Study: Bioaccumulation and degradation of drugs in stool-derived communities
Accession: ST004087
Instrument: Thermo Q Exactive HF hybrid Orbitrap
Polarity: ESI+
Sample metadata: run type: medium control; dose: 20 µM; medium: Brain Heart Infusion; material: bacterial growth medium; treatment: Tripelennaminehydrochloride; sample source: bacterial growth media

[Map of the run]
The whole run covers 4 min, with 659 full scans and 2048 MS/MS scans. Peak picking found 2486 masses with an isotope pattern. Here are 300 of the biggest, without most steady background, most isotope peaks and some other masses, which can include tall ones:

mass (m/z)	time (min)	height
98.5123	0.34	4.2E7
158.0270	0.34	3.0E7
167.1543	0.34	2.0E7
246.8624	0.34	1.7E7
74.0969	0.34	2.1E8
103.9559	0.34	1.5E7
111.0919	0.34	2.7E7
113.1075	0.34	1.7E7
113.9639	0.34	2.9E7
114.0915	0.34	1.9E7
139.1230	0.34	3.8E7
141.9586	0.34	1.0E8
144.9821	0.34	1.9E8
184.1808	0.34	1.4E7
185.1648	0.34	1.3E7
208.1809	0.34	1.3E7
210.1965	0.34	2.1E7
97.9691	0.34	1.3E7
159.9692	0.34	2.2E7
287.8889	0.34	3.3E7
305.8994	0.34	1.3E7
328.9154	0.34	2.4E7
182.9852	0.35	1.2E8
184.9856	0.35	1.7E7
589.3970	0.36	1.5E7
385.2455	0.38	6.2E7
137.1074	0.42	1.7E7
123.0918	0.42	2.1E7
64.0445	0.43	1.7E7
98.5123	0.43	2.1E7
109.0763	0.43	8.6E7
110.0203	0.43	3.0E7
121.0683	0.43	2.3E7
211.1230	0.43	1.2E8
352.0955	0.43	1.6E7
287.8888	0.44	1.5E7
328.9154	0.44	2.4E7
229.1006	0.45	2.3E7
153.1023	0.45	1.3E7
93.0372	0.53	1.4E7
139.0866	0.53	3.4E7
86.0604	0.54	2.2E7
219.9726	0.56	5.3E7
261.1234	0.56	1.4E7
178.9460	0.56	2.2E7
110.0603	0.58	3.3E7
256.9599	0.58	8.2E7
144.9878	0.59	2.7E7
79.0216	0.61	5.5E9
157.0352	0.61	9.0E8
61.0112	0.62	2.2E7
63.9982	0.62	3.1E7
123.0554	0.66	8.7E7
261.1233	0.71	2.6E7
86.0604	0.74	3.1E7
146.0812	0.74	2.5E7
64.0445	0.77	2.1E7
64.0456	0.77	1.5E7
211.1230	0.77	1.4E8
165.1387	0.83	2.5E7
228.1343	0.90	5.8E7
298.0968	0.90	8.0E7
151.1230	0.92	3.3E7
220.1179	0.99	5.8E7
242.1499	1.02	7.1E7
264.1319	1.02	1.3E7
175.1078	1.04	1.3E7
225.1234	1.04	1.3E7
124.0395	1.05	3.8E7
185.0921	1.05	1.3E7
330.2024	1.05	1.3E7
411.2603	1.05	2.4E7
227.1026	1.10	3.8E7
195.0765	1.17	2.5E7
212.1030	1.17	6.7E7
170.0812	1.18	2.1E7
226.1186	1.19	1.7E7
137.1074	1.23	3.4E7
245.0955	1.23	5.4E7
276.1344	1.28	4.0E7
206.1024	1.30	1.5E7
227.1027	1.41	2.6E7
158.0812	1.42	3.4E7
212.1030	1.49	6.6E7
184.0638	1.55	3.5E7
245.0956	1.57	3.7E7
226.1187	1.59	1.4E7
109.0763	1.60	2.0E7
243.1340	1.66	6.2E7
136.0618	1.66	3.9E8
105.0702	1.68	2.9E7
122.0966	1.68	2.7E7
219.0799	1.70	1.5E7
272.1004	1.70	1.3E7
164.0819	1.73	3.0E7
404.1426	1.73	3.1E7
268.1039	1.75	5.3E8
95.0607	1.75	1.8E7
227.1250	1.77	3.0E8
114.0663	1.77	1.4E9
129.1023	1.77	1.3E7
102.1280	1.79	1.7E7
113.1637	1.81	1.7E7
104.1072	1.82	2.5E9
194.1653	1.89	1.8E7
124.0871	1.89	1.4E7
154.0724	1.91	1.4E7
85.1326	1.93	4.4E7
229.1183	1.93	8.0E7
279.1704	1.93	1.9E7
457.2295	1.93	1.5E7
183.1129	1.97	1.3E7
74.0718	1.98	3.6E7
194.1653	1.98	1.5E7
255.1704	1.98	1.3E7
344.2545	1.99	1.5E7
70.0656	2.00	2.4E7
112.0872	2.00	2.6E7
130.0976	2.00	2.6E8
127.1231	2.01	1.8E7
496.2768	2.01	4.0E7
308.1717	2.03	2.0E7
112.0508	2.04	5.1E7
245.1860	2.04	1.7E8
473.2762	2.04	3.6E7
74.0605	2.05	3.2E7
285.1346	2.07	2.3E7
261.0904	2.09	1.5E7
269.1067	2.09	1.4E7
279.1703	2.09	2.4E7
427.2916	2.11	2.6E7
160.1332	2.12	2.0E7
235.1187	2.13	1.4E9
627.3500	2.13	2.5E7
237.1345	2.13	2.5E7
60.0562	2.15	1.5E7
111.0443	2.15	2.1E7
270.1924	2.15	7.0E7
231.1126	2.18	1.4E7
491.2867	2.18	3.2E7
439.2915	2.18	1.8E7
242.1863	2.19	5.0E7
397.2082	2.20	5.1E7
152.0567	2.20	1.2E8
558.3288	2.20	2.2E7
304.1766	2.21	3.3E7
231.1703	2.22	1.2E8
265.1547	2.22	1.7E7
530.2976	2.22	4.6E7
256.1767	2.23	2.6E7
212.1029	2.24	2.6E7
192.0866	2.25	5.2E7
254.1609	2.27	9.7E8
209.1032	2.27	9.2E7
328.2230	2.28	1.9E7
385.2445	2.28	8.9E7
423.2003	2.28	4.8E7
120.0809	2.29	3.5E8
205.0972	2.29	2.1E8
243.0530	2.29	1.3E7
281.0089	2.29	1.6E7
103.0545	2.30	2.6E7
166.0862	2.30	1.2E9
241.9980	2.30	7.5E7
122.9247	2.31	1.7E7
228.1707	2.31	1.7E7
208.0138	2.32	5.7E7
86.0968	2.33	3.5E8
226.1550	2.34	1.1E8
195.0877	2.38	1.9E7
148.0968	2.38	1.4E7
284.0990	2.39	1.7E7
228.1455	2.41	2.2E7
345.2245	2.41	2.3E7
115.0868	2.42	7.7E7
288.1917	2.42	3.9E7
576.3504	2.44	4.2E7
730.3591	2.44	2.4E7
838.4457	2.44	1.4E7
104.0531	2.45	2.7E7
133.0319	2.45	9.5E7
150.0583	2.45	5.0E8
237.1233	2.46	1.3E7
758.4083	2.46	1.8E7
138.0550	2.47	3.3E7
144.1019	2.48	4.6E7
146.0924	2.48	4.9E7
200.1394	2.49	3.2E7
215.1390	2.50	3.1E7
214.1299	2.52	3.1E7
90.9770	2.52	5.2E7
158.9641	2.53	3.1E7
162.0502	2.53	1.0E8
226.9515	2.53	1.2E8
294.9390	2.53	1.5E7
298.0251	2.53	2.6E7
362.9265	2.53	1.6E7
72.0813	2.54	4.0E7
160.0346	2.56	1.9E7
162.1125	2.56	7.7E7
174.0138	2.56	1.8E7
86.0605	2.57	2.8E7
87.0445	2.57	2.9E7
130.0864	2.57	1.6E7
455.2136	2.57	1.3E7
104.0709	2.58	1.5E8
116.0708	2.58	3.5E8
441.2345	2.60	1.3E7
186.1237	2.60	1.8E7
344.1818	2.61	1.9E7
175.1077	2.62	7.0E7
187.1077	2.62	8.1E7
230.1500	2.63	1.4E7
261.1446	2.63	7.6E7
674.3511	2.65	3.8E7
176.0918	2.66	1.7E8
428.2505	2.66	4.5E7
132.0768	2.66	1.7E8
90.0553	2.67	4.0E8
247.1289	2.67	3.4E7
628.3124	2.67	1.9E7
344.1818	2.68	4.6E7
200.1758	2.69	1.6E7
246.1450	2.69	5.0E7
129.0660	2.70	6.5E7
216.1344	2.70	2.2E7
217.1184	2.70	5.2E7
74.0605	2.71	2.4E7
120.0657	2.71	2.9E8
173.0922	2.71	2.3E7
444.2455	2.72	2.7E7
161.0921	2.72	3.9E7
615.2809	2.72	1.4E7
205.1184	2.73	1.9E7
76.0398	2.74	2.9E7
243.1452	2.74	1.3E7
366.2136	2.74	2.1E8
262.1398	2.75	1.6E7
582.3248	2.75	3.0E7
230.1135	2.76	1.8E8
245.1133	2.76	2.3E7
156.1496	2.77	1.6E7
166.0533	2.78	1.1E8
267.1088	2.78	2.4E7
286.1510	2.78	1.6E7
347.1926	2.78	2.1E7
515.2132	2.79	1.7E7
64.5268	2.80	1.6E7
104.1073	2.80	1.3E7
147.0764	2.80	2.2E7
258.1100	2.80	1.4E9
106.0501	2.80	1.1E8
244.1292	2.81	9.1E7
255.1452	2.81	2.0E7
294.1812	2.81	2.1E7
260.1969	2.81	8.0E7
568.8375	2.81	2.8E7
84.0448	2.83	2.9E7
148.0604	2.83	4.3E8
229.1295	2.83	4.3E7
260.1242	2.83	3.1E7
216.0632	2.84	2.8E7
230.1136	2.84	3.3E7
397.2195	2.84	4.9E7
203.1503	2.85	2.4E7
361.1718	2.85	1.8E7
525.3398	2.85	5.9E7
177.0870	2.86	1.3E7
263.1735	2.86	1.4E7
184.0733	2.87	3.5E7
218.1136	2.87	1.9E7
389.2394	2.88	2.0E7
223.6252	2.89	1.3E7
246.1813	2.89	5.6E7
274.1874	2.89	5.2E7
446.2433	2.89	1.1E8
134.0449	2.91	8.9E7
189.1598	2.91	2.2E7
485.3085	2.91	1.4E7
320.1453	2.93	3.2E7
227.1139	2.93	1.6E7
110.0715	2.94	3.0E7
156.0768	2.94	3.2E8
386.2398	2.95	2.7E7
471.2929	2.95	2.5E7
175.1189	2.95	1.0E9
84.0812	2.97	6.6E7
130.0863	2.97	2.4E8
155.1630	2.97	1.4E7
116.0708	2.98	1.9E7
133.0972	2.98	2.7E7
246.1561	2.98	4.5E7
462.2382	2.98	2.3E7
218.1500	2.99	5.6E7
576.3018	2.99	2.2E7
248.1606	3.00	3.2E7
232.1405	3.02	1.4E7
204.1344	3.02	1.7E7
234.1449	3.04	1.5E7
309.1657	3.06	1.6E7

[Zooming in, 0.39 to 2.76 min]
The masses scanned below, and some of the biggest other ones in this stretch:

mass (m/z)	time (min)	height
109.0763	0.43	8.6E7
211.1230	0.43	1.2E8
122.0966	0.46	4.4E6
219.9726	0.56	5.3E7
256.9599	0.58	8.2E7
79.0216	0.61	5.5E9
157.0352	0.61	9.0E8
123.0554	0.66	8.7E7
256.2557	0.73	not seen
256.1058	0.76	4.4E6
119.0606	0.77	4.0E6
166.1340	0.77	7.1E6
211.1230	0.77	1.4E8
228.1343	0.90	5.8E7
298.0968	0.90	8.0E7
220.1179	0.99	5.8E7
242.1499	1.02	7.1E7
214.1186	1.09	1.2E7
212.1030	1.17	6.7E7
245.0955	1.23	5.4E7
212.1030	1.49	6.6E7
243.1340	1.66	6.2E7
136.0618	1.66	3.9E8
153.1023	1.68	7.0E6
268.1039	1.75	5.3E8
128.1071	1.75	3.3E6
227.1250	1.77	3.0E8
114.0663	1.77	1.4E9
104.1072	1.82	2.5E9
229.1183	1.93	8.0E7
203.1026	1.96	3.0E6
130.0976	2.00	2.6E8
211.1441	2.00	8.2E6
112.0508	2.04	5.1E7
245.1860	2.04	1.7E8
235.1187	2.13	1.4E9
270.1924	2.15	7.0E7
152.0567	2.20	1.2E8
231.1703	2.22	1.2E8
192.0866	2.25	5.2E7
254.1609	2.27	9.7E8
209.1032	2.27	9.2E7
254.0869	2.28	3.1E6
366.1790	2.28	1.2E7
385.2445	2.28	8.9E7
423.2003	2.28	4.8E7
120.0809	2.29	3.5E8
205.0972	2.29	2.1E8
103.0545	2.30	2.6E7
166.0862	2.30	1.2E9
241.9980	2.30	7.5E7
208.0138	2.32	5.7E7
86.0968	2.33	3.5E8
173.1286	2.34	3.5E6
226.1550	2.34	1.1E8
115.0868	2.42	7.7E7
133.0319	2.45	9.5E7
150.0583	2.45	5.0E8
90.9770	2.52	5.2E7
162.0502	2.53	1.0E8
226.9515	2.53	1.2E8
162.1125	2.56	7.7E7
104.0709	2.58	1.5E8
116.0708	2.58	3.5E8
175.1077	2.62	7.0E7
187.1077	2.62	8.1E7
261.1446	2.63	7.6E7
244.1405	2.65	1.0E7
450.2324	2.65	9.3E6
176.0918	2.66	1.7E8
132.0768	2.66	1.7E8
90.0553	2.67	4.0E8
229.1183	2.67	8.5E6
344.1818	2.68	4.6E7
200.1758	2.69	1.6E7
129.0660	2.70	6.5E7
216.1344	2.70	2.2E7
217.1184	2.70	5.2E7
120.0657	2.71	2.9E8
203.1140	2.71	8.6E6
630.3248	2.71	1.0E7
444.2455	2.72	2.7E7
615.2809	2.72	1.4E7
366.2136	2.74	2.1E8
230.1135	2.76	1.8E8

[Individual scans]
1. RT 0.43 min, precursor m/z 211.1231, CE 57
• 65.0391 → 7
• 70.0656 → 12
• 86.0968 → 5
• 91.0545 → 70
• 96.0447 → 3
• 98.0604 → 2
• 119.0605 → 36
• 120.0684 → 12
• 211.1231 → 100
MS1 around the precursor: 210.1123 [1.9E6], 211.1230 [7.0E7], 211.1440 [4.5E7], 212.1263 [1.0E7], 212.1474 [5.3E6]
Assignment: The ion is C14H15N2+.
Annotated peaks: 211.1231: C14H15N2+ (precursor) | 120.0684: C7H8N2+• | 119.0605: C7H7N2+ (loss of C7H8) | 91.0545: C7H7+ | 70.0656: C4H8N+ | 65.0391: C5H5+

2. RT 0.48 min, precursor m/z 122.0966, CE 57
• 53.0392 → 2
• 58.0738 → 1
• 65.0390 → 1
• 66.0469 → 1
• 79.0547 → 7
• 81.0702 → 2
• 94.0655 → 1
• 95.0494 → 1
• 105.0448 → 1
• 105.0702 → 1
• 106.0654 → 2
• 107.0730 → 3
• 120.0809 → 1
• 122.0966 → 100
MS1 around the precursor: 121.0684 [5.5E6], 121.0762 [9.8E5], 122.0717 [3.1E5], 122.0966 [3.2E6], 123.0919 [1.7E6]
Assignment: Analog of 3,5-Dimethylpyridine (Cc1cncc(C)c1); mass difference +14.0157, +CH2. (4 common, 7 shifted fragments) Formula C8H11N, [M+H]+. Most simply one more CH2 (methylated form or homolog), position undetermined. Treat the relationship as a lead only.
Annotated peaks: 122.0966: C8H12N+ (precursor) | 107.0730: C7H9N+• | 106.0654: C7H8N+ (loss of CH4) | 105.0702: C8H9+ (loss of NH3) | 94.0655: C6H8N+ (loss of C2H4) | 81.0702: C6H9+ (loss of C2H3N) | 79.0547: C6H7+ (loss of C2H5N) | 65.0390: C5H5+ (loss of C3H7N) | 53.0392: C4H5+ (loss of C4H7N)

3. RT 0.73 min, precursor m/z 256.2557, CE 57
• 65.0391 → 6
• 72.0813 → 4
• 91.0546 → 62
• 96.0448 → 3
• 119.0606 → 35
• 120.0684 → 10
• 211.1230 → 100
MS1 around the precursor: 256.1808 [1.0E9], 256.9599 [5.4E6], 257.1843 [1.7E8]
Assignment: No confident formula. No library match.

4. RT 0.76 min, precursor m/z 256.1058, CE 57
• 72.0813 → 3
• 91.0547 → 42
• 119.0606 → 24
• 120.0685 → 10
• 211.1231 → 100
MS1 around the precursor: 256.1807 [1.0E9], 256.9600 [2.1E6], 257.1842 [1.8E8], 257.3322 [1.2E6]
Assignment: Fragments with one fitting formula: 119.0606 C7H7N2+, 91.0547 C7H7+. Often a marker: 91.0547 (benzyl or tropylium); isomers are possible. No confident formula. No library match. The spectrum may be mixed.

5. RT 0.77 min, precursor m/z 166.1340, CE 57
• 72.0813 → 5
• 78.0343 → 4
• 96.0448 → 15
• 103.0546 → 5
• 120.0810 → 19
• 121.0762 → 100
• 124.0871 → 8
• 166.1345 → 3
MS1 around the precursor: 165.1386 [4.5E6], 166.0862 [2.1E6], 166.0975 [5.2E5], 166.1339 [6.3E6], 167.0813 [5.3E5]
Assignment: Ion C9H16N3+, likely [M+H]+ of C9H15N3; structure open.
Annotated peaks: 166.1345: C9H16N3+ (precursor) | 124.0871: C6H10N3+ (loss of C3H6) | 121.0762: C7H9N2+ (loss of C2H7N) | 120.0810: C8H10N+ (loss of CH6N2) | 72.0813: C4H10N+ (loss of C5H6N2)
Chance of each structure for C9H15N3 [M+H]+: N',N'-dimethyl-N-pyridin-2-ylethane-1,2-diamine, CN(C)CCNc1ccccn1, p=0.33 | N-ethyl-N'-pyridin-2-ylethane-1,2-diamine, CCNCCNc1ccccn1, p=0.10 | something else, p=0.57

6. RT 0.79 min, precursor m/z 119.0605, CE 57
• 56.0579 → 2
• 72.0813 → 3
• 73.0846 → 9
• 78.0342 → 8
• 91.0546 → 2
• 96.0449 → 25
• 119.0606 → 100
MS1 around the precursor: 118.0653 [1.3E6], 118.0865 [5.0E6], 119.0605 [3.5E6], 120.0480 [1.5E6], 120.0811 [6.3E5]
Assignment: The ion is C7H7N2+.

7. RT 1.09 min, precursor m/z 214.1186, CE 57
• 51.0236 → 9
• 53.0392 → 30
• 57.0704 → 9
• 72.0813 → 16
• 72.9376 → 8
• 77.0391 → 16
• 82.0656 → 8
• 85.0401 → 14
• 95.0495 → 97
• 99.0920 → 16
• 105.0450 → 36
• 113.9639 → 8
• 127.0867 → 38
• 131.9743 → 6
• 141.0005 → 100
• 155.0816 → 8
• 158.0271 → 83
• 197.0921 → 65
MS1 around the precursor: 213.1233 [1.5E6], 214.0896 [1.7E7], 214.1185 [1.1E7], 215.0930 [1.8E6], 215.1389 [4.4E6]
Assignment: Ion C9H16N3O3+, likely [M+H]+ of C9H15N3O3; structure open. The spectrum may be mixed.
Annotated peaks: 197.0921: C9H13N2O3+ (loss of NH3) | 155.0816: C7H11N2O2+ (loss of C2H5NO) | 127.0867: C6H11N2O+ (loss of C3H5NO2) | 105.0450: C6H5N2+ | 99.0920: C5H11N2+ | 95.0495: C6H7O+ | 85.0401: C3H5N2O+ | 82.0656: C5H8N+ | 77.0391: C6H5+ | 72.0813: C4H10N+ | 57.0704: C4H9+ | 53.0392: C4H5+ | 51.0236: C4H3+
Chance of each structure for C9H15N3O3 [M+H]+: 2-[(2S,5S)-3,6-dioxo-5-propan-2-ylpiperazin-2-yl]acetamide, CC(C)C1NC(=O)C(CC(N)=O)NC1=O (in silico), p=0.14 | N-[1-(2,5-dioxoimidazolidin-4-yl)-2-methylpropyl]acetamide, CC(=O)NC(C(C)C)C1NC(=O)NC1=O, p=0.03 | something else, p=0.83

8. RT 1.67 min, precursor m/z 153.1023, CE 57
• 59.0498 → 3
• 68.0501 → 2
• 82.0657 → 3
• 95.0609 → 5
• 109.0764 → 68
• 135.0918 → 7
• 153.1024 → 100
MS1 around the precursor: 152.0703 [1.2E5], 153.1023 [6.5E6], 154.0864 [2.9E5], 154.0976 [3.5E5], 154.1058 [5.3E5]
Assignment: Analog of 3-(1H-imidazol-4-yl)-2-methylpropanoic acid (CC(Cc1cnc[nH]1)C(=O)O); mass difference -1.9793, +CH2 -O. (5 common, 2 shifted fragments) That gives C8H12N2O ([M+H]+). The formula is firmer than the structure.
Annotated peaks: 153.1024: C8H13N2O+ (precursor) | 135.0918: C8H11N2+ (loss of H2O) | 109.0764: C6H9N2+ (loss of C2H4O) | 95.0609: C5H7N2+ (loss of C3H6O) | 82.0657: C5H8N+ (loss of C3H5NO) | 68.0501: C4H6N+ (loss of C4H7NO)

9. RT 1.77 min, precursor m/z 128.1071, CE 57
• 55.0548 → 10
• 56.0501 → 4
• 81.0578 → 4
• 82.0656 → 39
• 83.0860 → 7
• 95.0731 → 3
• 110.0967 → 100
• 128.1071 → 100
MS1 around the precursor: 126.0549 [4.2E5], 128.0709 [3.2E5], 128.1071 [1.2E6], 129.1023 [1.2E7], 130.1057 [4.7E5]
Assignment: Ion C7H14NO+, likely [M+H]+ of C7H13NO; structure open.
Annotated peaks: 128.1071: C7H14NO+ (precursor) | 110.0967: C7H12N+ (loss of H2O) | 83.0860: C6H11+ (loss of CH3NO) | 82.0656: C5H8N+ (loss of C2H6O) | 56.0501: C3H6N+ (loss of C4H8O) | 55.0548: C4H7+ (loss of C3H7NO)

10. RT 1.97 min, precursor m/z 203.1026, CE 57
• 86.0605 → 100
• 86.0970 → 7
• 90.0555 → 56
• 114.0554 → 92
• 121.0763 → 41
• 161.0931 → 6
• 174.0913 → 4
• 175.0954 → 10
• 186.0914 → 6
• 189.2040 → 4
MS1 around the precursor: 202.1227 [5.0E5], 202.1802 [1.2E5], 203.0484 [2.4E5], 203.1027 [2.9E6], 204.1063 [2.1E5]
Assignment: Ion C8H15N2O4+, likely [M+H]+ of C8H14N2O4; structure open.
Annotated peaks: 161.0931: C6H13N2O3+ (loss of C2H2O) | 121.0763: C7H9N2+ | 114.0554: C5H8NO2+ (loss of C3H7NO2) | 90.0555: C3H8NO2+ | 86.0970: C5H12N+ | 86.0605: C4H8NO+
Chance of each structure for C8H14N2O4 [M+H]+: 2-[[(2S)-2-acetamidopropanoyl]amino]propanoic acid, CC(=O)NC(C)C(=O)NC(C)C(=O)O, p=0.51 | something else, p=0.49

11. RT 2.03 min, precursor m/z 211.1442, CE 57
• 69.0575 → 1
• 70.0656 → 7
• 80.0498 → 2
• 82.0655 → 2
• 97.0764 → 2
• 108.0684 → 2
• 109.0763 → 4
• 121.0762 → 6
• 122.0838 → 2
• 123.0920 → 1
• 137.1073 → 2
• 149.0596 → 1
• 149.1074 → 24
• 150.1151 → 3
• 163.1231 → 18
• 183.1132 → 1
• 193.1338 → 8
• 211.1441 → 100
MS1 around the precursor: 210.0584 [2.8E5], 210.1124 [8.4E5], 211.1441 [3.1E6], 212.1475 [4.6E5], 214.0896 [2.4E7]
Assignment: The ion is C11H19N2O2+.
Annotated peaks: 211.1441: C11H19N2O2+ (precursor) | 193.1338: C11H17N2O+ (loss of H2O) | 183.1132: C9H15N2O2+ (loss of C2H4) | 163.1231: C10H15N2+ (loss of CH4O2) | 150.1151: C9H14N2+• | 149.1074: C9H13N2+ (loss of C2H6O2) | 137.1073: C8H13N2+ (loss of C3H6O2) | 123.0920: C7H11N2+ (loss of C4H8O2) | 121.0762: C7H9N2+ (loss of C4H10O2) | 109.0763: C6H9N2+ | 97.0764: C5H9N2+ | 82.0655: C5H8N+ | 80.0498: C5H6N+ | 70.0656: C4H8N+

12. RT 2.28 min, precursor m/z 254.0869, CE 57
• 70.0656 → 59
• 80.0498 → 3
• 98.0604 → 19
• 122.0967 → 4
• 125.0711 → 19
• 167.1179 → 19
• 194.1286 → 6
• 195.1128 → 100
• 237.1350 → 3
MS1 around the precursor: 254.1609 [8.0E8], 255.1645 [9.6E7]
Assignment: Fragments with one fitting formula: 125.0711 C6H9N2O+, 98.0604 C5H8NO+, 70.0656 C4H8N+. Often a marker: 70.0656 (proline immonium); isomers are possible. No confident formula. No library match. The spectrum may be mixed.

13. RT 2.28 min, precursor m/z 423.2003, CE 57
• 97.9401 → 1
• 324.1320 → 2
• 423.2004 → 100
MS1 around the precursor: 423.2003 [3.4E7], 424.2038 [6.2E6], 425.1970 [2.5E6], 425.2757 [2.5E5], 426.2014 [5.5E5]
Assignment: Ion C18H32KN4O5+, likely [M+K]+ of C18H32N4O5; structure open. Another ion of the same compound would help confirm this.
Annotated peaks: 423.2004: C18H32KN4O5+ (precursor) | 324.1320: C13H23KN3O4+ (loss of C5H9NO)

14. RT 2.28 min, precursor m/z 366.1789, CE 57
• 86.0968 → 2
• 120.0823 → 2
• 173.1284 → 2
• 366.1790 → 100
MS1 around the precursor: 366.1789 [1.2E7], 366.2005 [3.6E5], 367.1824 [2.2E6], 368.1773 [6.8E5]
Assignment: [M+K]+ of C16H29N3O4; a weak lead is Leu-Val-Pro, CC(C)CC(N)C(=O)NC(C(=O)N1CCCC1C(=O)O)C(C)C or something close to it. Another ion of the same compound would help confirm this.
Annotated peaks: 366.1790: C16H29KN3O4+ (precursor) | 173.1284: C8H17N2O2+ | 86.0968: C5H12N+

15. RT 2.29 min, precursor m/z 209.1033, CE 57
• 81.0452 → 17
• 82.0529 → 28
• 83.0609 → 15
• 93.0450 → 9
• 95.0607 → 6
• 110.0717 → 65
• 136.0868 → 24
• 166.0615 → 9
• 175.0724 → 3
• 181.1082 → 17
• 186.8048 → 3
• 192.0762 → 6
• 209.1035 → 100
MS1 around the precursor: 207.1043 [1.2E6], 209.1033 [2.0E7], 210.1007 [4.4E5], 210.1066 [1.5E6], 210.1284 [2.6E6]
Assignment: Ion C9H13N4O2+, likely [M+H]+ of C9H12N4O2; structure open. Class: Carboxylic acids and derivatives.
Annotated peaks: 209.1035: C9H13N4O2+ (precursor) | 181.1082: C8H13N4O+ (loss of CO) | 166.0615: C7H8N3O2+ (loss of C2H5N) | 136.0868: C7H10N3+ (loss of C2H3NO2) | 110.0717: C5H8N3+ (loss of C4H5NO2) | 95.0607: C5H7N2+ | 93.0450: C5H5N2+ | 83.0609: C4H7N2+ | 81.0452: C4H5N2+
Chance of each structure for C9H12N4O2 [M+H]+: 3-(1H-imidazol-5-ylmethyl)-6-methylpiperazine-2,5-dione, CC1NC(=O)C(Cc2cnc[nH]2)NC1=O (in silico), p=0.15 | CC1N=C(C(N)Cc2cnc[nH]2)OC1=O (in silico), p=0.03 | something else, p=0.82

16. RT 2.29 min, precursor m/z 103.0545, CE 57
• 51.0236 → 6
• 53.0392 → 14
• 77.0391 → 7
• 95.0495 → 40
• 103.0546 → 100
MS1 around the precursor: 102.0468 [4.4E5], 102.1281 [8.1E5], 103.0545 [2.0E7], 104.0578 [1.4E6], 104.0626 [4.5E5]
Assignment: The ion is C8H7+.

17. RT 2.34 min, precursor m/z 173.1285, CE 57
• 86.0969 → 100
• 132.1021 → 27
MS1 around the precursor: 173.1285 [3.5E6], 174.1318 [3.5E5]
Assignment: The ion is C8H17N2O2+. Possibly formed in the source.
Annotated peaks: 132.1021: C6H14NO2+ (loss of C2H3N) | 86.0969: C5H12N+ (loss of C3H5NO2)

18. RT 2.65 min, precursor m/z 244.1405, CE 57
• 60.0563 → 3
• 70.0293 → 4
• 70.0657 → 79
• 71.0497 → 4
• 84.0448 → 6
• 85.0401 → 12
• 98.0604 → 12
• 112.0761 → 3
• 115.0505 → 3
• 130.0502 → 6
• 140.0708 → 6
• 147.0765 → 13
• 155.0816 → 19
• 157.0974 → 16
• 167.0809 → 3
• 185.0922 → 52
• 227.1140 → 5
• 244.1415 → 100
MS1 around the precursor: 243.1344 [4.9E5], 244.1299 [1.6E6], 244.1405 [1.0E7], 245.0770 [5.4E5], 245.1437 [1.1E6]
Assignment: Ion C9H18N5O3+, likely [M+H]+ of C9H17N5O3; structure open.
Annotated peaks: 244.1415: C9H18N5O3+ (precursor) | 227.1140: C9H15N4O3+ (loss of NH3) | 185.0922: C8H13N2O3+ (loss of CH5N3) | 157.0974: C7H13N2O2+ (loss of C2H5N3O) | 155.0816: C7H11N2O2+ (loss of C2H7N3O) | 147.0765: C5H11N2O3+ (loss of C4H7N3) | 140.0708: C7H10NO2+ | 130.0502: C5H8NO3+ | 98.0604: C5H8NO+ | 85.0401: C3H5N2O+ | 84.0448: C4H6NO+ | 71.0497: C4H7O+ | 70.0657: C4H8N+ | 70.0293: C3H4NO+

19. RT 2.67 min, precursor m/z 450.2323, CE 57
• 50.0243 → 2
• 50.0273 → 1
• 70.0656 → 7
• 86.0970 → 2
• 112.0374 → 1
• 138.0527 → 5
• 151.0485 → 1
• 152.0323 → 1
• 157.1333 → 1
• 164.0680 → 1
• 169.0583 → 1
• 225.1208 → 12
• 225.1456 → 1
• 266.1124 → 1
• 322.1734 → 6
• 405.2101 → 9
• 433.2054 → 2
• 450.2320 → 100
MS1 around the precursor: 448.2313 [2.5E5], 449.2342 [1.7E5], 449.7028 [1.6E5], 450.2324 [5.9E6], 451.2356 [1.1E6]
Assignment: Ion C19H33N5NaO6+, likely [M+Na]+ of C19H33N5O6; structure open.
Annotated peaks: 450.2320: C19H33N5NaO6+ (precursor) | 322.1734: C11H24N5O6+ | 266.1124: C10H17N3NaO4+ | 225.1456: C8H21N2O5+ | 169.0583: C5H10N2NaO3+ | 157.1333: C8H17N2O+ | 152.0323: C5H7NNaO3+ | 151.0485: C5H8N2NaO2+ | 138.0527: C5H9NNaO2+ | 112.0374: C3H7NNaO2+ | 86.0970: C5H12N+ | 70.0656: C4H8N+
Chance of each structure for C19H33N5O6 [M+Na]+: CC(C)CC(NC(=O)C(C)N)C(=O)N1CCCC1C(=O)NC(CCC(N)=O)C(=O)O (in silico), p=0.14 | CCC(C)C(NC(=O)C(C)N)C(=O)N1CCCC1C(=O)NC(CCC(N)=O)C(=O)O (in silico), p=0.05 | something else, p=0.81

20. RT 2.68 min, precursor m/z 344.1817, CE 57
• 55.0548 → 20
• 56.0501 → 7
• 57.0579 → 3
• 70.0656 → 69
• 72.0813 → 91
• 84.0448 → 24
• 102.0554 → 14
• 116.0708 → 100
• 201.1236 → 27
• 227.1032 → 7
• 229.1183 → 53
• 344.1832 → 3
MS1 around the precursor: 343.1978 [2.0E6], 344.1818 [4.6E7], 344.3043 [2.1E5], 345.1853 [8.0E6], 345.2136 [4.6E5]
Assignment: Ion C15H26N3O6+, likely [M+H]+ of C15H25N3O6; structure open.
Annotated peaks: 344.1832: C15H26N3O6+ (precursor) | 229.1183: C10H17N2O4+ | 227.1032: C10H15N2O4+ | 201.1236: C9H17N2O3+ | 116.0708: C5H10NO2+ | 102.0554: C4H8NO2+ | 84.0448: C4H6NO+ | 72.0813: C4H10N+ | 70.0656: C4H8N+ | 56.0501: C3H6N+ | 55.0548: C4H7+
Chance of each structure for C15H25N3O6 [M+H]+: Val-Glu-Pro, CC(C)C(N)C(=O)NC(CCC(=O)O)C(=O)N1CCCC1C(=O)O, p=0.38 | Glu-Val-Pro, CC(C)C(NC(=O)C(N)CCC(=O)O)C(=O)N1CCCC1C(=O)O, p=0.11 | something else, p=0.51

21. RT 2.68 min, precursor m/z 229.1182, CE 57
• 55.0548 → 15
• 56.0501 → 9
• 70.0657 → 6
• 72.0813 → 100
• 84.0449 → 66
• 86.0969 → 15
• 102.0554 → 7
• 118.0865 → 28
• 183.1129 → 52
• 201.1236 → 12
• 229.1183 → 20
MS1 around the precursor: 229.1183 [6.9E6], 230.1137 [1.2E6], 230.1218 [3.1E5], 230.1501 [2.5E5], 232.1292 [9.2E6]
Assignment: Elutes with scan 20, whose fragments include this mass, so it may be a piece broken off in the ion source. Without that clue: The ion is C10H17N2O4+.
Annotated peaks: 229.1183: C10H17N2O4+ (precursor) | 201.1236: C9H17N2O3+ (loss of CO) | 183.1129: C9H15N2O2+ (loss of CH2O2) | 118.0865: C5H12NO2+ | 102.0554: C4H8NO2+ | 86.0969: C5H12N+ | 84.0449: C4H6NO+ | 72.0813: C4H10N+ | 70.0657: C4H8N+ | 56.0501: C3H6N+ | 55.0548: C4H7+

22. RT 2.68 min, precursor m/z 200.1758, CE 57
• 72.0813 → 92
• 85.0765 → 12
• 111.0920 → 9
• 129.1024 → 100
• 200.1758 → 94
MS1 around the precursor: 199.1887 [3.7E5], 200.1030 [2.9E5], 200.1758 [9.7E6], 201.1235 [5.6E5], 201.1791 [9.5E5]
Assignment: The ion is C10H22N3O+.
Annotated peaks: 200.1758: C10H22N3O+ (precursor) | 129.1024: C6H13N2O+ (loss of C4H9N) | 111.0920: C6H11N2+ (loss of C4H11NO) | 85.0765: C4H9N2+ | 72.0813: C4H10N+

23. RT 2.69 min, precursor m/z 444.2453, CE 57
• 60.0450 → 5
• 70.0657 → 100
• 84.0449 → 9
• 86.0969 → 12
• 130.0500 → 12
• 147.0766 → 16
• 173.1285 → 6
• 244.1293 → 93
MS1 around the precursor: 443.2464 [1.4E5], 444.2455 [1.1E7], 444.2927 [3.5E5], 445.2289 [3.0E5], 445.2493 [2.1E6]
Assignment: Ion C19H34N5O7+, likely [M+H]+ of C19H33N5O7; structure open.
Annotated peaks: 244.1293: C10H18N3O4+ | 173.1285: C8H17N2O2+ | 147.0766: C5H11N2O3+ | 130.0500: C5H8NO3+ | 86.0969: C5H12N+ | 84.0449: C4H6NO+ | 70.0657: C4H8N+ | 60.0450: C2H6NO+

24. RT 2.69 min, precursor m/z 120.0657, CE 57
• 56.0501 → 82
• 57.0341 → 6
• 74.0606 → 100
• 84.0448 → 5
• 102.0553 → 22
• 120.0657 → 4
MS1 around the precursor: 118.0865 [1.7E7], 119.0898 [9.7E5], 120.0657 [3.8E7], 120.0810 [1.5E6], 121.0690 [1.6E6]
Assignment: Ion C4H10NO3+, likely [M+H]+ of C4H9NO3; structure open.
Annotated peaks: 120.0657: C4H10NO3+ (precursor) | 102.0553: C4H8NO2+ (loss of H2O) | 84.0448: C4H6NO+ (loss of 2 H2O) | 74.0606: C3H8NO+ (loss of CH2O2) | 57.0341: C3H5O+ (loss of CH5NO2) | 56.0501: C3H6N+ (loss of CH2O2 + H2O)
Chance of each structure for C4H9NO3 [M+H]+: threonine, CC(O)C(N)C(=O)O, p=0.16 | something else, p=0.84

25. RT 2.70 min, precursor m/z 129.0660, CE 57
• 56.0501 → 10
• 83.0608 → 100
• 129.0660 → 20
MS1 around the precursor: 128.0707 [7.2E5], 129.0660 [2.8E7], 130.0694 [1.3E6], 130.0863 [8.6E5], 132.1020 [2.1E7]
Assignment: The ion is C5H9N2O2+. Possibly formed in the source.
Annotated peaks: 129.0660: C5H9N2O2+ (precursor) | 83.0608: C4H7N2+ (loss of CH2O2) | 56.0501: C3H6N+ (loss of C2H3NO2)

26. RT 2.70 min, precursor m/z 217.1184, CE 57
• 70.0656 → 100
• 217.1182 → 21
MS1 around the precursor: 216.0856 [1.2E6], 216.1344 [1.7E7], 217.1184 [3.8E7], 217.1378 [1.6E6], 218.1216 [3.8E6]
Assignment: The ion is C9H17N2O4+.
Annotated peaks: 217.1182: C9H17N2O4+ (precursor) | 70.0656: C4H8N+
Chance of each structure for C9H16N2O4 [M+H]+: 2,5-Bis(acetylamino)pentanoic acid, CC(=O)NCCCC(NC(C)=O)C(=O)O, p=0.32 | something else, p=0.68

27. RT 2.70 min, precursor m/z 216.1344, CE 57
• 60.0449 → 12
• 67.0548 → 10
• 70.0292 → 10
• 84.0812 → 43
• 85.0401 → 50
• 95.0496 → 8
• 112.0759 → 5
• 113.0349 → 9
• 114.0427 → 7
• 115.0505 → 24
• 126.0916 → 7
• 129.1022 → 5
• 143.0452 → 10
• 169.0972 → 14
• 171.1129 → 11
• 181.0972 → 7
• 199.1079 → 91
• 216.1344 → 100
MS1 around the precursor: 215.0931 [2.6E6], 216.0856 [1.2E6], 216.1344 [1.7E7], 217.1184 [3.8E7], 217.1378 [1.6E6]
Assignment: The ion is C9H18N3O3+. Class: Carboxylic acids and derivatives.
Annotated peaks: 216.1344: C9H18N3O3+ (precursor) | 199.1079: C9H15N2O3+ (loss of NH3) | 181.0972: C9H13N2O2+ (loss of H2O + NH3) | 171.1129: C8H15N2O2+ (loss of CH3NO) | 169.0972: C8H13N2O2+ (loss of CH5NO) | 143.0452: C5H7N2O3+ (loss of C4H11N) | 129.1022: C6H13N2O+ (loss of C3H5NO2) | 126.0916: C7H12NO+ (loss of C2H6N2O2) | 115.0505: C4H7N2O2+ | 113.0349: C4H5N2O2+ | 112.0759: C6H10NO+ | 95.0496: C6H7O+ | 85.0401: C3H5N2O+ | 84.0812: C5H10N+ | 70.0292: C3H4NO+ | 67.0548: C5H7+ | 60.0449: C2H6NO+

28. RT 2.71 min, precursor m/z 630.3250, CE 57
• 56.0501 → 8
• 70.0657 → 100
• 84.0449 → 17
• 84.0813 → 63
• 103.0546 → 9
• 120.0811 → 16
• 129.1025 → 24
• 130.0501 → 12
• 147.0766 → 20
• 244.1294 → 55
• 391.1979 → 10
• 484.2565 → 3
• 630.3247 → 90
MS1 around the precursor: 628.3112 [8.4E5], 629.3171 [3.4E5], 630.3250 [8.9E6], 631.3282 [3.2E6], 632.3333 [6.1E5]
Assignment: Ion C30H44N7O8+, likely [M+H]+ of C30H43N7O8; structure open. Class: Polypeptides.
Annotated peaks: 630.3247: C30H44N7O8+ (precursor) | 391.1979: C19H27N4O5+ | 244.1294: C10H18N3O4+ | 147.0766: C5H11N2O3+ | 130.0501: C5H8NO3+ | 129.1025: C6H13N2O+ | 120.0811: C8H10N+ | 103.0546: C8H7+ | 84.0813: C5H10N+ | 84.0449: C4H6NO+ | 70.0657: C4H8N+ | 56.0501: C3H6N+
Chance of each structure for C30H43N7O8 [M+H]+: NCCCCC(NC(=O)C1CCC(=O)N1)C(=O)NC(Cc1ccccc1)C(=O)N1CCCC1C(=O)NC(CCC(N)=O)C(=O)O (in silico), p=0.23 | something else, p=0.77

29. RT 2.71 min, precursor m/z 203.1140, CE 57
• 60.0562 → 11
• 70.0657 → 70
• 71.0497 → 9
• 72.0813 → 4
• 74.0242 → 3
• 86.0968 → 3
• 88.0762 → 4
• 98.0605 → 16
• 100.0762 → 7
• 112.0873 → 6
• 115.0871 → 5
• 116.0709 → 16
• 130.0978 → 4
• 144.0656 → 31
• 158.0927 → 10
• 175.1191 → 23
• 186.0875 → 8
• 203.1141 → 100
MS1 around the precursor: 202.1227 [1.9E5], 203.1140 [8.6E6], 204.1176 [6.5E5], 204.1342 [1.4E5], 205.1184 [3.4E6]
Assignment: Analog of C4:0 N-Acyl Arginine (CCCC(=O)NC(CCCN=C(N)N)C(=O)O); mass difference -42.0470, -C3H6. (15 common, 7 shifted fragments) Likely C7H14N4O3, observed as [M+H]+. The scaffold is a hypothesis.
Annotated peaks: 203.1141: C7H15N4O3+ (precursor) | 186.0875: C7H12N3O3+ (loss of NH3) | 175.1191: C6H15N4O2+ (loss of CO) | 158.0927: C6H12N3O2+ (loss of CH3NO) | 144.0656: C6H10NO3+ (loss of CH5N3) | 130.0978: C5H12N3O+ (loss of C2H3NO2) | 116.0709: C5H10NO2+ (loss of C2H5N3O) | 115.0871: C5H11N2O+ (loss of C2H4N2O2) | 112.0873: C5H10N3+ (loss of C2H5NO3) | 100.0762: C5H10NO+ | 98.0605: C5H8NO+ | 88.0762: C4H10NO+ | 74.0242: C2H4NO2+ | 72.0813: C4H10N+ | 71.0497: C4H7O+ | 70.0657: C4H8N+

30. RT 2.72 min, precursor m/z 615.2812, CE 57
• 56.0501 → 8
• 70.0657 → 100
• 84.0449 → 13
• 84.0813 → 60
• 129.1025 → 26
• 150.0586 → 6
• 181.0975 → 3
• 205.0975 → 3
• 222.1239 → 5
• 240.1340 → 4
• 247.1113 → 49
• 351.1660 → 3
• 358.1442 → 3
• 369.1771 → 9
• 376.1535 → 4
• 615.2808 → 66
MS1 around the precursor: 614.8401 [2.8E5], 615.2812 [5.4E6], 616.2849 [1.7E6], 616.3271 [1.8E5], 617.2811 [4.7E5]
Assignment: Ion C26H43N6O9S+, likely [M+H]+ of C26H42N6O9S; structure open.
Annotated peaks: 615.2808: C26H43N6O9S+ (precursor) | 369.1771: C16H25N4O6+ | 247.1113: C10H19N2O3S+ | 222.1239: C11H16N3O2+ | 150.0586: C5H12NO2S+ | 129.1025: C6H13N2O+ | 84.0813: C5H10N+ | 84.0449: C4H6NO+ | 70.0657: C4H8N+ | 56.0501: C3H6N+
Chance of each structure for C26H42N6O9S [M+H]+: CSCCC(NC(=O)C1CCCN1C(=O)C(CCC(=O)O)NC(=O)C(CCCCN)NC(=O)C1CCC(=O)N1)C(=O)O (in silico), p=0.21 | something else, p=0.79

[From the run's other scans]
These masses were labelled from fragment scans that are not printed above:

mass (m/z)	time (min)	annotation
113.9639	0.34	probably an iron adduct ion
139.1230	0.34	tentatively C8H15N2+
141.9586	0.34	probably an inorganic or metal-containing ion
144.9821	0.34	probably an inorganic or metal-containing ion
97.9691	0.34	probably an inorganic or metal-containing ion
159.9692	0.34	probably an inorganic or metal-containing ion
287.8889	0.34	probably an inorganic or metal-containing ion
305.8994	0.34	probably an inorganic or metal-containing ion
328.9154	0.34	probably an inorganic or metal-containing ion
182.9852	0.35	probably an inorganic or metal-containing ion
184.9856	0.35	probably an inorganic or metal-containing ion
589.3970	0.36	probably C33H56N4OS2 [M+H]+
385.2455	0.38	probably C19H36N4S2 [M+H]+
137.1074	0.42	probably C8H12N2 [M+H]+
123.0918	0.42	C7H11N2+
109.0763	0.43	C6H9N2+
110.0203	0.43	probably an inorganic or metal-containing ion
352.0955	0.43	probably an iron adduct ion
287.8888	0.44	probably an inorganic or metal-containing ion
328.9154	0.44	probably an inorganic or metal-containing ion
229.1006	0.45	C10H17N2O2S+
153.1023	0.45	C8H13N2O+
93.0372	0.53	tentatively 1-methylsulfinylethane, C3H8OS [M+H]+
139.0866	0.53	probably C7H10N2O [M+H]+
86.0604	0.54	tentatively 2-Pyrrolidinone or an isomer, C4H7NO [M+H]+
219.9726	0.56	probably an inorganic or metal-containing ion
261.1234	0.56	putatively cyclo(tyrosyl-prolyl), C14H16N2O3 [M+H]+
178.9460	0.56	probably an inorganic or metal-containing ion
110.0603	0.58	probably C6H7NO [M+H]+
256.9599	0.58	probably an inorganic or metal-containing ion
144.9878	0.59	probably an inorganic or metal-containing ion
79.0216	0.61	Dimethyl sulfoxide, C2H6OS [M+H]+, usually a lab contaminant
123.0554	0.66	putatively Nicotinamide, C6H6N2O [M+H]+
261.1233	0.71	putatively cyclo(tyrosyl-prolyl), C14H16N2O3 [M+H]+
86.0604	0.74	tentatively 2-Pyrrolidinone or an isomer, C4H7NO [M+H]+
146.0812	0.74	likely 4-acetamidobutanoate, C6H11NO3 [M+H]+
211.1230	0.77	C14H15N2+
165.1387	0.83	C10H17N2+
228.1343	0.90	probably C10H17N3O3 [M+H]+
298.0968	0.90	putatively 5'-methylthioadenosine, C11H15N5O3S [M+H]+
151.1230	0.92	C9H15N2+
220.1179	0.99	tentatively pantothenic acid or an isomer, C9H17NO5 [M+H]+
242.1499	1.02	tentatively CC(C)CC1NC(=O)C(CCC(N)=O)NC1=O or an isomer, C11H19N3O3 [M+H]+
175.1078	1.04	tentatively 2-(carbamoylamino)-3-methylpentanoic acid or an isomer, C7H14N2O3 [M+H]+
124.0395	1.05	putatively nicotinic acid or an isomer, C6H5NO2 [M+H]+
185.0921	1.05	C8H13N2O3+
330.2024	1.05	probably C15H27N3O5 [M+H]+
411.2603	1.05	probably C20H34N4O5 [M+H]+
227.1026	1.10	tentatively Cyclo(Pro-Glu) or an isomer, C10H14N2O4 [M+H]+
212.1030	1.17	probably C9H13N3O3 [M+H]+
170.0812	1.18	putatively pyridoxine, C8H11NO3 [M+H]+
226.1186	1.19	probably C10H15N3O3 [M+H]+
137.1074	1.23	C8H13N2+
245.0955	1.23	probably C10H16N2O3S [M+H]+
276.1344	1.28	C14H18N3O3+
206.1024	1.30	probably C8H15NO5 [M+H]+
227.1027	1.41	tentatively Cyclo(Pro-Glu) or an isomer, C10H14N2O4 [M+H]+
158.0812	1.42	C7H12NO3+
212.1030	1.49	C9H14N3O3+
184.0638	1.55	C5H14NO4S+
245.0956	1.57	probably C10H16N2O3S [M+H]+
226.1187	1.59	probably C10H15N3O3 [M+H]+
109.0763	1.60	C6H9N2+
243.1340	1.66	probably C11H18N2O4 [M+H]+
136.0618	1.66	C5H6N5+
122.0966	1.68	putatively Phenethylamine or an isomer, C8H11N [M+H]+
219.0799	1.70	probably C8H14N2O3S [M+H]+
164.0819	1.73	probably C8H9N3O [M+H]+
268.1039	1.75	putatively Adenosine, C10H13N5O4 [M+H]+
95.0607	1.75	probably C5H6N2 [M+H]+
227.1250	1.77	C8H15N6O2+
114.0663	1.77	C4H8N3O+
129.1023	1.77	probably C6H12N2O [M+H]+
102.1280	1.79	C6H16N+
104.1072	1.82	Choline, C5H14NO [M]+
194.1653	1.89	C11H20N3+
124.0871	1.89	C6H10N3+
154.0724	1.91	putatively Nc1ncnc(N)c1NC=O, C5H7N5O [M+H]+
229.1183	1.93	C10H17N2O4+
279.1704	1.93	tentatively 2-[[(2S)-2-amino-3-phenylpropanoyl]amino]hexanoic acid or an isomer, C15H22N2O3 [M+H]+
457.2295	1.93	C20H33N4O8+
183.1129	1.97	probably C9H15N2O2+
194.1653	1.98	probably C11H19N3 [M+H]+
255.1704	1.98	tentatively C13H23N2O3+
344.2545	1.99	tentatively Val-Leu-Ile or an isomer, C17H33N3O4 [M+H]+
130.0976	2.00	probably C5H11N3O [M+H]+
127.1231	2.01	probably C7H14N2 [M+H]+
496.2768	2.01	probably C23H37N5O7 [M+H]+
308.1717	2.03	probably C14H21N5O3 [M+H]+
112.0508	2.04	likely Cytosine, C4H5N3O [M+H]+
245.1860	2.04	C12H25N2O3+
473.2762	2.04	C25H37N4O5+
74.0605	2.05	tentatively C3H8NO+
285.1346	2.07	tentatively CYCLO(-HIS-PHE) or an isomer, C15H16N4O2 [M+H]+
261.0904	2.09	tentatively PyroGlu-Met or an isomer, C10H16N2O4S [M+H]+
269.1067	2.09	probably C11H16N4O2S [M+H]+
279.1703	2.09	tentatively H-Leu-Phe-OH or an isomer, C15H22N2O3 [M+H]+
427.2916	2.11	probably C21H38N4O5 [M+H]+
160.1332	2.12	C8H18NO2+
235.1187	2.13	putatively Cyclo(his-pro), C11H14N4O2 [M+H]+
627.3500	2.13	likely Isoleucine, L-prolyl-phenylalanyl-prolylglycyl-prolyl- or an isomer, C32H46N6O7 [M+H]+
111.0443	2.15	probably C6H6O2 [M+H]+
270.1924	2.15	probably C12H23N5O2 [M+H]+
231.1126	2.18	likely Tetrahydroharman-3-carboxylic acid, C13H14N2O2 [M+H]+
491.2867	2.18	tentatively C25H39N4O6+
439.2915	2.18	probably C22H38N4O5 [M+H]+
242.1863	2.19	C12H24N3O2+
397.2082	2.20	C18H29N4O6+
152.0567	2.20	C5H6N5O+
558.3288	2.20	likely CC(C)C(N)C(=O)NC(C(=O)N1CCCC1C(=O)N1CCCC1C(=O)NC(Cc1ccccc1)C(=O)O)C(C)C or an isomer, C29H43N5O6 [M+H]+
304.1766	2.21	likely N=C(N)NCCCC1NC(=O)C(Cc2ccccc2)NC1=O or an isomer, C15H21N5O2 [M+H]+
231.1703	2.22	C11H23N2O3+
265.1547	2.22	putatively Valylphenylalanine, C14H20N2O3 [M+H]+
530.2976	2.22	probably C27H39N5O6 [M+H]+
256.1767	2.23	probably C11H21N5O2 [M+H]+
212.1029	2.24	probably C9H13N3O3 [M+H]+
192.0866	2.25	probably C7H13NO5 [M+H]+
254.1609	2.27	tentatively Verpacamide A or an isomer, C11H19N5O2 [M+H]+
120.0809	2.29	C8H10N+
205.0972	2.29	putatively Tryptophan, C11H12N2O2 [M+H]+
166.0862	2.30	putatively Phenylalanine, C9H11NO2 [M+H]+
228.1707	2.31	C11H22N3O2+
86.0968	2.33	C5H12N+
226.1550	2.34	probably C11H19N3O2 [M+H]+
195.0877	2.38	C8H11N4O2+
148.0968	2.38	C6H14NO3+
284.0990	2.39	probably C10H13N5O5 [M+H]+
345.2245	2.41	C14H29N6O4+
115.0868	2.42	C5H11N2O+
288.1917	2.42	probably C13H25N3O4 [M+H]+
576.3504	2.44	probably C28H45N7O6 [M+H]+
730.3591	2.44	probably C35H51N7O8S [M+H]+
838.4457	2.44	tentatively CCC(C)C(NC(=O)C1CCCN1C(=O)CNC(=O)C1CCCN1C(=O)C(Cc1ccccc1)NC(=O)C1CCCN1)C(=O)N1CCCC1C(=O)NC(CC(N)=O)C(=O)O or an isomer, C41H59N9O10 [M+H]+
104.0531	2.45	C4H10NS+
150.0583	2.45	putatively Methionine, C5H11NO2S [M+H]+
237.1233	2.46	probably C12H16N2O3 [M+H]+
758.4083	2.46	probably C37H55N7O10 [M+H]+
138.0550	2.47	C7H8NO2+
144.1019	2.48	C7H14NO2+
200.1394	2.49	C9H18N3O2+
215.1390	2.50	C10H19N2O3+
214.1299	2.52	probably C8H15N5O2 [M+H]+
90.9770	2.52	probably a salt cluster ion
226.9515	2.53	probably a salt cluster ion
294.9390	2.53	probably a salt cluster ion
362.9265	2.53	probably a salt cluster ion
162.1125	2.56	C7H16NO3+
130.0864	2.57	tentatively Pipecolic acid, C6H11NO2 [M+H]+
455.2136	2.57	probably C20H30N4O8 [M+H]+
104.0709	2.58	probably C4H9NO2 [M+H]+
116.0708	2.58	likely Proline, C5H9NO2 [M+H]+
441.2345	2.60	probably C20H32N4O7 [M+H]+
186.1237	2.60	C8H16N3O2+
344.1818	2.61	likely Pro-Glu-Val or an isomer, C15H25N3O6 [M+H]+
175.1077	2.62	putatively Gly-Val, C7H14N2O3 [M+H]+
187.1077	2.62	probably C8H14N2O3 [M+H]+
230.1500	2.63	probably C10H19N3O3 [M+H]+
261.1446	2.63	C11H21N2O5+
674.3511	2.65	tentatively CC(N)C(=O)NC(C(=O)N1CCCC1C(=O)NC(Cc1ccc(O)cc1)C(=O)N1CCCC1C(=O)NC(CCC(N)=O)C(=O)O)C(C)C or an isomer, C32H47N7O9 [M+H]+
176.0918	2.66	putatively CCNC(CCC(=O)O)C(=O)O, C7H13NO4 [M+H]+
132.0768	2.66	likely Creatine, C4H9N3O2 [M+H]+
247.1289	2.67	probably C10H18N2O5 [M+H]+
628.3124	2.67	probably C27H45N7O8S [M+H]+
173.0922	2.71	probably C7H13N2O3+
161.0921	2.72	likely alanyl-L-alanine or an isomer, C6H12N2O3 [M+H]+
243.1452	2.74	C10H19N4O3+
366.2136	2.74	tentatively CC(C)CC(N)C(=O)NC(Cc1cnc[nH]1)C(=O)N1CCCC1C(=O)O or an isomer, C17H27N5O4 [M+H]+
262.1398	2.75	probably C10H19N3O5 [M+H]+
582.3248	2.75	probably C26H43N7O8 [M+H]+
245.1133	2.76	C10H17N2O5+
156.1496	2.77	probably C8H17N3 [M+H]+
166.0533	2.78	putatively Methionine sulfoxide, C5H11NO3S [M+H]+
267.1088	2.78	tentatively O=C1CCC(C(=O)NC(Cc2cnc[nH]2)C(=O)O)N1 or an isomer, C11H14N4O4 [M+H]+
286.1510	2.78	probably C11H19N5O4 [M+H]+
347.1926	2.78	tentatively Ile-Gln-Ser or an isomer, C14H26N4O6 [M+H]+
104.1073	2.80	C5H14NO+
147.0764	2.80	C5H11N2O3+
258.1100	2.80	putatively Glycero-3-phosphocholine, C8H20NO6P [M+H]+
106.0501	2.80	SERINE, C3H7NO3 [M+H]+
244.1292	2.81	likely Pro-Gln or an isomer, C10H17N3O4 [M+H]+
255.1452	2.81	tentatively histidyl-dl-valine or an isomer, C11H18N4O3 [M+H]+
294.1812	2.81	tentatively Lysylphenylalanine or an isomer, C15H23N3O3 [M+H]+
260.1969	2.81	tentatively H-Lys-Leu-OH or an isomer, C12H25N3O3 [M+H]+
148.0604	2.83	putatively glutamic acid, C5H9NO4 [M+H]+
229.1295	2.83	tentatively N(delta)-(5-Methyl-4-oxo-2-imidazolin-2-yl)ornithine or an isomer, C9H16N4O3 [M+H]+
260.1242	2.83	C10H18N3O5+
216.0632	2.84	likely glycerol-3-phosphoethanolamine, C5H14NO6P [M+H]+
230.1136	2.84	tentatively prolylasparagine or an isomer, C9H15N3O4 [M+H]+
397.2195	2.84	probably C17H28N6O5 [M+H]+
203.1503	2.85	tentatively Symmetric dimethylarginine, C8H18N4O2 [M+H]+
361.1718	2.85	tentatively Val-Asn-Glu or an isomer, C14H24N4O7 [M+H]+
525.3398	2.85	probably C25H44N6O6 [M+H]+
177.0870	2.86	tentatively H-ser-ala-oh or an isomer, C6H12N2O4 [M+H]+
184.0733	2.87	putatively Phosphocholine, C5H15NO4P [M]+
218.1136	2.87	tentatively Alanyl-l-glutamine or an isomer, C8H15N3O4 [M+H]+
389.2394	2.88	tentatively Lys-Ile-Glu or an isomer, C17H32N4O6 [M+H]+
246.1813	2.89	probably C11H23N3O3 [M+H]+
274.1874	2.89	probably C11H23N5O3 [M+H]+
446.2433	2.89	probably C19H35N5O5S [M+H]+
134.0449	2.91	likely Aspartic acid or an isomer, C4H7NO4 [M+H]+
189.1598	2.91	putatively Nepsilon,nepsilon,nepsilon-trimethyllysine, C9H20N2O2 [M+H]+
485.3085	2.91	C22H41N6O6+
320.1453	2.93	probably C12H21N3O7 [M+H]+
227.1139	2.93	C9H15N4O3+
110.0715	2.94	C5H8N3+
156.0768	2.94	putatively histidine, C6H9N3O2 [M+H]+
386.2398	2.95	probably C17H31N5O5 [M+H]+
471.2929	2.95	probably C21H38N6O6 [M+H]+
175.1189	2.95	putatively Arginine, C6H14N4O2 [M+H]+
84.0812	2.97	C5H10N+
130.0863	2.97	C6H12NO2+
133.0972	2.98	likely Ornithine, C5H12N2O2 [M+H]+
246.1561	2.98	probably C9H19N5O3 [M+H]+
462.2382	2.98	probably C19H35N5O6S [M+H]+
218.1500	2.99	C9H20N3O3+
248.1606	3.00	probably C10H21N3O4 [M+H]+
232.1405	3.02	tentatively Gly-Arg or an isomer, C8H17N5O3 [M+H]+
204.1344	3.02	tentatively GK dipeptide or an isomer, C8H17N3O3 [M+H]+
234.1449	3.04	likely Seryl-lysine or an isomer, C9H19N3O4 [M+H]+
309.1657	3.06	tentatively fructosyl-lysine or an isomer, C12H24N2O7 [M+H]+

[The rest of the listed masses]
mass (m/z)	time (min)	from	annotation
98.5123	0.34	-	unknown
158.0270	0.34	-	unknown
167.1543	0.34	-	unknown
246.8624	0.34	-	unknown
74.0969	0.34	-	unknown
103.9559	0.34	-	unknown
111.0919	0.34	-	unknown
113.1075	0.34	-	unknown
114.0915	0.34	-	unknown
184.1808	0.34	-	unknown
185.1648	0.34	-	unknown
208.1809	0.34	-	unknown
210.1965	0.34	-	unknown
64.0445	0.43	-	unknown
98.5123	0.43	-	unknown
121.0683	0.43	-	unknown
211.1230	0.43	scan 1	C14H15N2+
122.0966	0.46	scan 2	probably C8H11N [M+H]+
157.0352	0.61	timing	probably [2M+H]+ of the molecule that gives 79.0216 (Dimethyl sulfoxide), usually a lab contaminant
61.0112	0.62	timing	probably [M+H-H2O]+ of the molecule that gives 79.0216 (Dimethyl sulfoxide), usually a lab contaminant
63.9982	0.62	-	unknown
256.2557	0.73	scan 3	unknown
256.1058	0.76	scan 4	unknown
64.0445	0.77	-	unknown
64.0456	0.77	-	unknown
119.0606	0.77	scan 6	probably C7H7N2+
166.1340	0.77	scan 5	probably C9H15N3 [M+H]+
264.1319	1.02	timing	probably [M+Na]+ of the molecule that gives 242.1499 (tentatively CC(C)CC1NC(=O)C(CCC(N)=O)NC1=O or an isomer)
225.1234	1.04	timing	probably [M+H-NH3]+ of the molecule that gives 242.1499 (tentatively CC(C)CC1NC(=O)C(CCC(N)=O)NC1=O or an isomer)
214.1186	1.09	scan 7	probably C9H15N3O3 [M+H]+ (the spectrum may be mixed)
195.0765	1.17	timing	probably [M+H-NH3]+ of the molecule that gives 212.1030 (C9H13N3O3)
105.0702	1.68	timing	probably [M+H-NH3]+ of the molecule that gives 122.0966 (putatively Phenethylamine or an isomer)
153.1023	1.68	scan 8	probably C8H12N2O [M+H]+
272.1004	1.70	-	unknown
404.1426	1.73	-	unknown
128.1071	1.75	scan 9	probably C7H13NO [M+H]+
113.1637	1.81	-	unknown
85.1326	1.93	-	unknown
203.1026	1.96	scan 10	probably C8H14N2O4 [M+H]+
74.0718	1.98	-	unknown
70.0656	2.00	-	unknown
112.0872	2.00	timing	probably [M+H-H2O]+ of the molecule that gives 130.0976 (C5H11N3O)
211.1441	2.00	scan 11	C11H19N2O2+
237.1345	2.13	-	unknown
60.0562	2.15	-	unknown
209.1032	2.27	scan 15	probably C9H12N4O2 [M+H]+
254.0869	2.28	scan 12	unknown
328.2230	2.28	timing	probably [M+H]+ of the molecule that gives 366.1790 (tentatively Leu-Val-Pro or an isomer)
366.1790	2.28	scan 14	tentatively Leu-Val-Pro or an isomer, C16H29N3O4 [M+K]+
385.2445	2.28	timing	probably [M+H]+ of the molecule that gives 423.2003 (C18H32N4O5)
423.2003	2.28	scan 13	probably C18H32N4O5 [M+K]+
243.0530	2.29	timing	probably [M+K]+ of the molecule that gives 205.0972 (putatively Tryptophan)
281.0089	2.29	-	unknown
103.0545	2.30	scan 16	probably C8H7+
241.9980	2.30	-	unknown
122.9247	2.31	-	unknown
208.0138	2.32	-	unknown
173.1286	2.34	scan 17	C8H17N2O2+
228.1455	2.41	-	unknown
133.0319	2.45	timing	probably [M+H-NH3]+ of the molecule that gives 150.0583 (putatively Methionine)
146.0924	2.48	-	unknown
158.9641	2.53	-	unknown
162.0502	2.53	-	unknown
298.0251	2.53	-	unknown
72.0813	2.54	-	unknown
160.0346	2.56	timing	probably [M+2Na-H]+ of the molecule that gives 116.0708 (likely Proline)
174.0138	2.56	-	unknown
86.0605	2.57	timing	probably [M+H-H2O]+ of the molecule that gives 104.0709 (C4H9NO2)
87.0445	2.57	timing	probably [M+H-NH3]+ of the molecule that gives 104.0709 (C4H9NO2)
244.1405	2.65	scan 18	probably C9H17N5O3 [M+H]+
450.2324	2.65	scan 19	probably C19H33N5O6 [M+Na]+
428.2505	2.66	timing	probably [M+H]+ of the molecule that gives 450.2324 (C19H33N5O6)
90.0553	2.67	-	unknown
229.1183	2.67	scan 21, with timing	C10H17N2O4+, probably an in-source fragment of the molecule that gives 344.1818 (C15H25N3O6)
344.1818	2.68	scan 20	probably C15H25N3O6 [M+H]+
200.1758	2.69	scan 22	C10H22N3O+
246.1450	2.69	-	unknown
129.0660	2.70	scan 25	C5H9N2O2+
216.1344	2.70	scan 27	C9H18N3O3+
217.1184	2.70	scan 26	C9H17N2O4+
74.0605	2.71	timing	probably an in-source fragment of the molecule that gives 120.0657 (C4H9NO3)
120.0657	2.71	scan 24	probably C4H9NO3 [M+H]+
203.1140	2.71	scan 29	probably C7H14N4O3 [M+H]+
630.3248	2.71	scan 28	probably C30H43N7O8 [M+H]+
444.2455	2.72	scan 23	probably C19H33N5O7 [M+H]+
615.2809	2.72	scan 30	probably C26H42N6O9S [M+H]+
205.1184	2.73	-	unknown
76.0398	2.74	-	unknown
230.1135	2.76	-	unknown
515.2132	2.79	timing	probably [2M+H]+ of the molecule that gives 258.1100 (putatively Glycero-3-phosphocholine)
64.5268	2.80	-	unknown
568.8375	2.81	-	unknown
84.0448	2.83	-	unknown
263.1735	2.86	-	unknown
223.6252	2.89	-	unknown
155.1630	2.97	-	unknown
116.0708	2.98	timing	probably [M+H-NH3]+ of the molecule that gives 133.0972 (likely Ornithine)
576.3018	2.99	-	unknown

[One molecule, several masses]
- At 0.61 min, 3 masses probably come from one molecule, Dimethyl sulfoxide (C2H6OS), usually a lab contaminant: 79.0216 [M+H]+, 61.0112 [M+H-H2O]+ and 157.0352 [2M+H]+.
- At 1.02 min, 3 masses probably come from one molecule, tentatively CC(C)CC1NC(=O)C(CCC(N)=O)NC1=O or an isomer (C11H19N3O3): 242.1499 [M+H]+, 264.1319 [M+Na]+ and 225.1234 [M+H-NH3]+.
- At 1.17 min, 2 masses probably come from one molecule, C9H13N3O3: 212.1030 [M+H]+ and 195.0765 [M+H-NH3]+.
- At 1.68 min, 2 masses probably come from one molecule, putatively Phenethylamine or an isomer (C8H11N): 122.0966 [M+H]+ and 105.0702 [M+H-NH3]+.
- At 2.00 min, 2 masses probably come from one molecule, C5H11N3O: 130.0976 [M+H]+ and 112.0872 [M+H-H2O]+.
- At 2.28 min, 2 masses probably come from one molecule, tentatively Leu-Val-Pro or an isomer (C16H29N3O4): 366.1790 [M+K]+ and 328.2230 [M+H]+.
- At 2.28 min, 2 masses probably come from one molecule, C18H32N4O5: 423.2003 [M+K]+ and 385.2445 [M+H]+.
- At 2.29 min, 2 masses probably come from one molecule, putatively Tryptophan (C11H12N2O2): 205.0972 [M+H]+ and 243.0530 [M+K]+.
- At 2.45 min, 2 masses probably come from one molecule, putatively Methionine (C5H11NO2S): 150.0583 [M+H]+ and 133.0319 [M+H-NH3]+.
- At 2.58 min, 2 masses probably come from one molecule, likely Proline (C5H9NO2): 116.0708 [M+H]+ and 160.0346 [M+2Na-H]+.
- At 2.58 min, 3 masses probably come from one molecule, C4H9NO2: 104.0709 [M+H]+, 86.0605 [M+H-H2O]+ and 87.0445 [M+H-NH3]+.
- At 2.65 min, 2 masses probably come from one molecule, C19H33N5O6: 450.2324 [M+Na]+ and 428.2505 [M+H]+.
- At 2.68 min, 2 masses probably come from one molecule, C15H25N3O6: 344.1818 [M+H]+ and 229.1183 fragment.
- At 2.71 min, 2 masses probably come from one molecule, C4H9NO3: 120.0657 [M+H]+ and 74.0605 fragment.
- At 2.80 min, 2 masses probably come from one molecule, putatively Glycero-3-phosphocholine (C8H20NO6P): 258.1100 [M+H]+ and 515.2132 [2M+H]+.
- At 2.98 min, 2 masses probably come from one molecule, likely Ornithine (C5H12N2O2): 133.0972 [M+H]+ and 116.0708 [M+H-NH3]+.